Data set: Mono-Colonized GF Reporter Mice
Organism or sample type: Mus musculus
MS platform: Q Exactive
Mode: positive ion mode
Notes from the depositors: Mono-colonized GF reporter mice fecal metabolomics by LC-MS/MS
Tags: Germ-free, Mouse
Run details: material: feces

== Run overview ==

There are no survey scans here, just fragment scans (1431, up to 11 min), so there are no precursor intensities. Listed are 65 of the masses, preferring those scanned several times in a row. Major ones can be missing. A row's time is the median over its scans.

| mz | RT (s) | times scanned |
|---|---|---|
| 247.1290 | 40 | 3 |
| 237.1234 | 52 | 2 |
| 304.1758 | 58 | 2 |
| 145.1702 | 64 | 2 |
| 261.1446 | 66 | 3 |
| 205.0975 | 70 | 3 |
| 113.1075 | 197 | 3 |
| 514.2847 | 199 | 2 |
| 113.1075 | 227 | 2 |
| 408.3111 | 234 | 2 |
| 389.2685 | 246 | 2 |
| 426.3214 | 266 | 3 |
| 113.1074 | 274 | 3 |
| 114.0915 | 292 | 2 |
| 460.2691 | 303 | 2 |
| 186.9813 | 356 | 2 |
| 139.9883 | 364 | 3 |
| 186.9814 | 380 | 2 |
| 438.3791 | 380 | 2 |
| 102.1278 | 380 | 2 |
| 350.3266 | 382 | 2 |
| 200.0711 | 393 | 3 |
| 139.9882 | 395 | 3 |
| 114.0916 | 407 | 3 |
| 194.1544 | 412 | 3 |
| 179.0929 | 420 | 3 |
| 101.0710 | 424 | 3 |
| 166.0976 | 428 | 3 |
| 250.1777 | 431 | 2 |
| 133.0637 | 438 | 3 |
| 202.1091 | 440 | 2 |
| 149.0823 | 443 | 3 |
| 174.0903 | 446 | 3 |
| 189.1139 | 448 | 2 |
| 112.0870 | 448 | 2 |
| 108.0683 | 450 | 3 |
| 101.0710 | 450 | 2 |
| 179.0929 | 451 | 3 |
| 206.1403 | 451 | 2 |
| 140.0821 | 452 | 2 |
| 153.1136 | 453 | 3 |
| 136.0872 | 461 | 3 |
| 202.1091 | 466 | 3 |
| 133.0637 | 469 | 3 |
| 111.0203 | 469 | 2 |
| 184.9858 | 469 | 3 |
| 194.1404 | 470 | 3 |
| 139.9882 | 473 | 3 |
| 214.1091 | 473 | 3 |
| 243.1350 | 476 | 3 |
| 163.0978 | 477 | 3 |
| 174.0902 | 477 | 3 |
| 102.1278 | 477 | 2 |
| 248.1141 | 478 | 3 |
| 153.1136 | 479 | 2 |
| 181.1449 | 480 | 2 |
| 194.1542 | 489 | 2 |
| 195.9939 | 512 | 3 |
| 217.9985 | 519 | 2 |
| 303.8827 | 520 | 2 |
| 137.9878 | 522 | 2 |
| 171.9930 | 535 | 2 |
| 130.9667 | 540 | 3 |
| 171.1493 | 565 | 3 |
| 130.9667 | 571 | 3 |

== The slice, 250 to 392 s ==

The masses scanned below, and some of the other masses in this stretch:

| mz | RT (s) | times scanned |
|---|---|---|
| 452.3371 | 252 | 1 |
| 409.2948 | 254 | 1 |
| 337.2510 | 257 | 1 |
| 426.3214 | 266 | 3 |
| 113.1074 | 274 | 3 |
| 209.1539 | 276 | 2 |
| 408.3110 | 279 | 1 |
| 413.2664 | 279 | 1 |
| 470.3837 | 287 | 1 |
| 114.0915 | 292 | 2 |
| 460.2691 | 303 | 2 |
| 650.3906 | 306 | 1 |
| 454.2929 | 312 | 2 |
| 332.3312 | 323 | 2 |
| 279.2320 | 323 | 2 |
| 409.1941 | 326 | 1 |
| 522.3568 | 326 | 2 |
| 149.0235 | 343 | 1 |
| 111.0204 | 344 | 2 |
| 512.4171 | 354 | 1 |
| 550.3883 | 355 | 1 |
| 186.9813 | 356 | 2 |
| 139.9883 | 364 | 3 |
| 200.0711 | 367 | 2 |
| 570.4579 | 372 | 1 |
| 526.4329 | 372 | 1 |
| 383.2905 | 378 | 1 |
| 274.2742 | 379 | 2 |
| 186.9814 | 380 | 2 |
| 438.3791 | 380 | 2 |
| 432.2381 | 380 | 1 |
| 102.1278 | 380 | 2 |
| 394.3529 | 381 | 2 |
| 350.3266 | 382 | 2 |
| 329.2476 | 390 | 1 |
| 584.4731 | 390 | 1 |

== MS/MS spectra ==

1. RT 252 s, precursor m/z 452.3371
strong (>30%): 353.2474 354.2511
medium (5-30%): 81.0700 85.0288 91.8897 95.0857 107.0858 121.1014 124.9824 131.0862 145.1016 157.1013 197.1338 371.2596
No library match. No confident formula. Fragments with one fitting formula: 157.1013 C12H13+, 145.1016 C11H13+, 131.0862 C10H11+, 121.1014 C9H13+, 107.0858 C8H11+, 95.0857 C7H11+, 85.0288 C4H5O2+, 81.0700 C6H9+.

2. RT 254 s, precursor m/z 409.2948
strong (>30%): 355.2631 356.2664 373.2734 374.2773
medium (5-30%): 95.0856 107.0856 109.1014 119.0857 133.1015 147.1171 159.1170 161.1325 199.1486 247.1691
C24H41O5+; most likely C24H40O5 as [M+H]+. No structure assigned. (p = 0.99). Class: Steroids and steroid derivatives.
Peak formulas, by exact mass:
- 95.0856 C7H11+
- 107.0856 C8H11+
- 109.1014 C8H13+
- 119.0857 C9H11+
- 133.1015 C10H13+
- 147.1171 C11H15+
- 159.1170 C12H15+
- 161.1325 C12H17+
- 199.1486 C15H19+
- 247.1691 C16H23O2+
- 355.2631 C24H35O2+ (loss of 3 H2O)
- 373.2734 C24H37O3+ (loss of 2 H2O)
Possible structures for C24H40O5 [M+H]+ (probability):
- 0.07 3a,4b,12a-Trihydroxy-5b-cholanoic acid, CC(CCC(=O)O)C1CCC2C3CCC4C(O)C(O)CCC4(C)C3CC(O)C12C
- 0.06 3alpha,11beta,12beta-Trihydroxy-5beta-cholan-24-oic Acid, CC(CCC(=O)O)C1CCC2C3CCC4CC(O)CCC4(C)C3C(O)C(O)C12C
- 0.06 cholic acid, CC(CCC(=O)O)C1CCC2C3C(O)CC4CC(O)CCC4(C)C3CC(O)C12C
- 0.05 3beta,5alpha,6beta-Trihydroxycholan-24-oic Acid, CC(CCC(=O)O)C1CCC2C3CC(O)C4(O)CC(O)CCC4(C)C3CCC12C
- 0.05 CC(CCC(=O)O)C1CCC2C3CCC4(O)CC(O)CCC4(C)C3CC(O)C12C
- 0.71 not listed

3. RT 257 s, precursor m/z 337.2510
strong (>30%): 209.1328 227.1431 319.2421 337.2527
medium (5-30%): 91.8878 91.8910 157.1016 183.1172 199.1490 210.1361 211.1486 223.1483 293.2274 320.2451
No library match. No confident formula. Fragments with one fitting formula: 157.1016 C12H13+.

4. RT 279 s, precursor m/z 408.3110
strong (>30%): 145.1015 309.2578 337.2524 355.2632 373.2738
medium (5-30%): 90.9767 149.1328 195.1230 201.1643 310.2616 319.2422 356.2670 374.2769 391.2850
[M+NH4]+ of C24H38O4; best candidate, uncertain: 12-Ketolithocholic acid, CC(CCC(=O)O)C1CCC2C3CCC4CC(O)CCC4(C)C3CC(=O)C12C. (p = 0.57). Class: Steroids and steroid derivatives.
Peak formulas, by exact mass:
- 145.1015 C11H13+
- 149.1328 C11H17+
- 201.1643 C15H21+
- 309.2578 C23H33+
- 319.2422 C24H31+
- 337.2524 C24H33O+
- 355.2632 C24H35O2+ (loss of 2 H2O + NH3)
- 373.2738 C24H37O3+ (loss of H2O + NH3)
- 391.2850 C24H39O4+ (loss of NH3)
Possible structures for C24H38O4 [M+NH4]+ (probability):
- 0.57 12-Ketolithocholic acid, CC(CCC(=O)O)C1CCC2C3CCC4CC(O)CCC4(C)C3CC(=O)C12C
- 0.07 7beta-Hydroxy-12-oxo-5beta-cholan-24-oic Acid, CC(CCC(=O)O)C1CCC2C3C(O)CC4CCCCC4(C)C3CC(=O)C12C
- 0.06 3a,7k-chenodeoxy-cholic-acid, CC(CCC(=O)O)C1CCC2C3C(=O)CC4CC(O)CCC4(C)C3CCC12C
- 0.30 not listed

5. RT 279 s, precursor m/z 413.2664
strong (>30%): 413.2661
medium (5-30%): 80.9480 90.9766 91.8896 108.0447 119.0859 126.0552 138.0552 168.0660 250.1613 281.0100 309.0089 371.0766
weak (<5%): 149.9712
Comes out with scan 4, and the two masses fit one molecule, C24H38O4, as [M+NH4]+ there and [M+Na]+ here. The ion is then C24H38NaO4+.

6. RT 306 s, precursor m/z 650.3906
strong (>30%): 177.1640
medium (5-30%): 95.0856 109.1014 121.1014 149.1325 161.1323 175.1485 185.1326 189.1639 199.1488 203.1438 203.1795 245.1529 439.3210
C35H56NO10+; most likely C35H52O10 as [M+NH4]+. No structure assigned. (p = 0.88).
Peak formulas, by exact mass:
- 95.0856 C7H11+
- 109.1014 C8H13+
- 121.1014 C9H13+
- 149.1325 C11H17+
- 161.1323 C12H17+
- 175.1485 C13H19+
- 177.1640 C13H21+
- 185.1326 C14H17+
- 189.1639 C14H21+
- 199.1488 C15H19+
- 203.1438 C14H19O+
- 203.1795 C15H23+
- 439.3210 C29H43O3+

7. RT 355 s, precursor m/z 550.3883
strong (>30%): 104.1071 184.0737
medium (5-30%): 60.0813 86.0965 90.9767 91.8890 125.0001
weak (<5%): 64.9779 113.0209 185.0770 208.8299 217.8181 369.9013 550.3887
Fragments are those of a lysophosphatidylcholine. Mass fits LPC 20:1, C28H56NO7P, as [M+H]+. Double-bond position and branching are not determined.
Peak formulas, by exact mass:
- 60.0813 C3H10N+
- 86.0965 C5H12N+
- 104.1071 C5H14NO+
- 125.0001 C2H6O4P+
- 184.0737 C5H15NO4P+
- 550.3887 C28H57NO7P+ (precursor)

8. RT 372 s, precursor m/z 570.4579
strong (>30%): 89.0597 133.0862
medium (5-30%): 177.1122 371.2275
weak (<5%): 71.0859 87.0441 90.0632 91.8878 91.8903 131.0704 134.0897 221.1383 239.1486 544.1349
C29H64NO9+; most likely C29H60O9 as [M+NH4]+. No structure assigned. (p = 0.96). Class: Organooxygen compounds.
Peak formulas, by exact mass:
- 87.0441 C4H7O2+
- 89.0597 C4H9O2+
- 133.0862 C6H13O3+
- 177.1122 C8H17O4+
- 371.2275 C16H35O9+
Possible structures for C29H60O9 [M+NH4]+ (probability):
- 0.26 CCCCCCCCCCCC(C)OCCOCCOCCOCCOCCOCCOCCOCCO
- 0.14 CCCCCCCCCCCCCOCCOCCOCCOCCOCCOCCOCCOCCO
- 0.04 CCCCCCCCCCC(CC)OCCOCCOCCOCCOCCOCCOCCOCCO (in silico)
- 0.03 CCCCCCC(CCCCCC)OCCOCCOCCOCCOCCOCCOCCOCCO (in silico)
- 0.53 not listed

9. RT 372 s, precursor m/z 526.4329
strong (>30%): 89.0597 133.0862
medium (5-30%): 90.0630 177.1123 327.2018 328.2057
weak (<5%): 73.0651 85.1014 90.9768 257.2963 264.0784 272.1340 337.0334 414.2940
C27H60NO8+; most likely C27H56O8 as [M+NH4]+. No structure assigned. (p = 0.96). Class: Organooxygen compounds.
Peak formulas, by exact mass:
- 327.2018 C14H31O8+
Possible structures for C27H56O8 [M+NH4]+ (probability):
- 0.19 CCCCCCCCCCCCCOCCOCCOCCOCCOCCOCCOCCO
- 0.10 CCCCCCCCCCCC(C)OCCOCCOCCOCCOCCOCCOCCO (in silico)
- 0.71 not listed

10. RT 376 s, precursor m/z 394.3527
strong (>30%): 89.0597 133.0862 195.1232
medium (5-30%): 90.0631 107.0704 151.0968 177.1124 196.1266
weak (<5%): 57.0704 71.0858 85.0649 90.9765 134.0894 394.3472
C21H48NO5+; most likely C21H44O5 as [M+NH4]+. No structure assigned. (p = 0.98). Class: Organooxygen compounds.
Peak formulas, by exact mass:
- 57.0704 C4H9+
- 85.0649 C5H9O+
- 107.0704 C4H11O3+
- 151.0968 C6H15O4+
- 195.1232 C8H19O5+
Possible structures for C21H44O5 [M+NH4]+ (probability):
- 0.13 2-[2-[2-(2-tridecoxyethoxy)ethoxy]ethoxy]ethanol, CCCCCCCCCCCCCOCCOCCOCCOCCO
- 0.06 2-[2-[2-(2-tridecan-7-yloxyethoxy)ethoxy]ethoxy]ethanol, CCCCCCC(CCCCCC)OCCOCCOCCOCCO
- 0.04 CCCCCCCCCCCC(C)OCCOCCOCCOCCO (in silico)
- 0.77 not listed

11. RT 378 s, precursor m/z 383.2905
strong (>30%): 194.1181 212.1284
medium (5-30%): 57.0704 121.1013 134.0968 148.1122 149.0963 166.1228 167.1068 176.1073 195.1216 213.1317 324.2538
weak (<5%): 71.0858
C21H39N2O4+; most likely C21H35NO4 as [M+NH4]+. No structure assigned. (p = 0.97).
Peak formulas, by exact mass:
- 57.0704 C4H9+
- 71.0858 C5H11+
- 121.1013 C9H13+
- 134.0968 C9H12N+
- 148.1122 C10H14N+
- 149.0963 C10H13O+
- 166.1228 C10H16NO+
- 167.1068 C10H15O2+
- 176.1073 C11H14NO+
- 194.1181 C11H16NO2+
- 212.1284 C11H18NO3+
- 324.2538 C19H34NO3+ (loss of C2H5NO)

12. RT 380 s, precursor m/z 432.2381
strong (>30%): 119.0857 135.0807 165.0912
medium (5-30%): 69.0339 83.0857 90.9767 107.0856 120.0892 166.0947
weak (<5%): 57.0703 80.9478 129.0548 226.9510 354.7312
Composition C24H34NO6+; not identified further. (p = 0.94).
Peak formulas, by exact mass:
- 57.0703 C4H9+
- 69.0339 C4H5O+
- 83.0857 C6H11+
- 107.0856 C8H11+
- 119.0857 C9H11+
- 135.0807 C9H11O+
- 165.0912 C10H13O2+

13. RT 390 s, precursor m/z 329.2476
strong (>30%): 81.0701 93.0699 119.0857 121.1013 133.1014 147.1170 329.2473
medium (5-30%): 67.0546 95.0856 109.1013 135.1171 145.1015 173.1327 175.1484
Composition C22H33O2+; not identified further. (p = 1.00).
Peak formulas, by exact mass:
- 67.0546 C5H7+
- 81.0701 C6H9+
- 93.0699 C7H9+
- 95.0856 C7H11+
- 109.1013 C8H13+
- 119.0857 C9H11+
- 121.1013 C9H13+
- 133.1014 C10H13+
- 135.1171 C10H15+
- 145.1015 C11H13+
- 147.1170 C11H15+
- 173.1327 C13H17+
- 175.1484 C13H19+
- 329.2473 C22H33O2+ (precursor)

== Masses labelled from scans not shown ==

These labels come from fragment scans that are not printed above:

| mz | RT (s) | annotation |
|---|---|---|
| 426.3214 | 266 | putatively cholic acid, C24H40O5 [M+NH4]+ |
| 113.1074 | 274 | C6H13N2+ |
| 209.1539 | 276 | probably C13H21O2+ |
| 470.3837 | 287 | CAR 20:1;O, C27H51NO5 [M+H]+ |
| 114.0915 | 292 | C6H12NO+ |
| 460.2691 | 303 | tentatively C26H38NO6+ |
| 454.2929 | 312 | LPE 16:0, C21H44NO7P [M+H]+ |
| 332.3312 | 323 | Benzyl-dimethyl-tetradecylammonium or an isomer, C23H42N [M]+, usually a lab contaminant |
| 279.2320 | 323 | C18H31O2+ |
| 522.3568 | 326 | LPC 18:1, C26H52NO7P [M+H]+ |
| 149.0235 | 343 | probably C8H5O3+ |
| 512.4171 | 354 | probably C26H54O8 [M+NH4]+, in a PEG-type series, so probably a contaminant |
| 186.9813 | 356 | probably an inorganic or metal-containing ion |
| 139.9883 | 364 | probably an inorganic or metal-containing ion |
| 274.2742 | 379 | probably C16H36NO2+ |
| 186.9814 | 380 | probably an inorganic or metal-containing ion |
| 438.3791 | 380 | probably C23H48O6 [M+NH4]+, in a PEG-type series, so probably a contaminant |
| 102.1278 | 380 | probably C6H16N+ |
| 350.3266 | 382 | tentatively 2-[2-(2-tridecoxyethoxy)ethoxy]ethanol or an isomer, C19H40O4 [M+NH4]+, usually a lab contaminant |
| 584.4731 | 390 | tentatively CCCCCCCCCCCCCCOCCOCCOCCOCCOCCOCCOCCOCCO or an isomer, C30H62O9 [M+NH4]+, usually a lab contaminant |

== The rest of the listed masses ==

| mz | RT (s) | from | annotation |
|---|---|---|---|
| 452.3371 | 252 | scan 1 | no label |
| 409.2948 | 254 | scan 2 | probably C24H40O5 [M+H]+ |
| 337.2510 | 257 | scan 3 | no label |
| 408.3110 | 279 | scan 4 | tentatively 12-Ketolithocholic acid, C24H38O4 [M+NH4]+ |
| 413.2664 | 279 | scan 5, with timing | probably [M+Na]+ of the molecule that gives 408.3110 (tentatively 12-Ketolithocholic acid) |
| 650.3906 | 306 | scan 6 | probably C35H52O10 [M+NH4]+ |
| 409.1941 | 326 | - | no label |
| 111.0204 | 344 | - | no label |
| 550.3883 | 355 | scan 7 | LPC 20:1, C28H56NO7P [M+H]+ |
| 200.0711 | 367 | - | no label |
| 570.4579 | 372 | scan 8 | probably C29H60O9 [M+NH4]+, in a PEG-type series, so probably a contaminant |
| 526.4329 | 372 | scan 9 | probably C27H56O8 [M+NH4]+, in a PEG-type series, so probably a contaminant |
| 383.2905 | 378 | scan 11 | probably C21H35NO4 [M+NH4]+ |
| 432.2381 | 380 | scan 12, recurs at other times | C24H34NO6+ (perhaps background, or a peak's tail) |
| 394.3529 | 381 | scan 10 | probably C21H44O5 [M+NH4]+, in a PEG-type series, so probably a contaminant |
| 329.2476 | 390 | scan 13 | C22H33O2+ |

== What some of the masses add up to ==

- At 279 s, 2 masses probably come from one molecule, tentatively 12-Ketolithocholic acid (C24H38O4): 408.3110 [M+NH4]+ and 413.2664 [M+Na]+.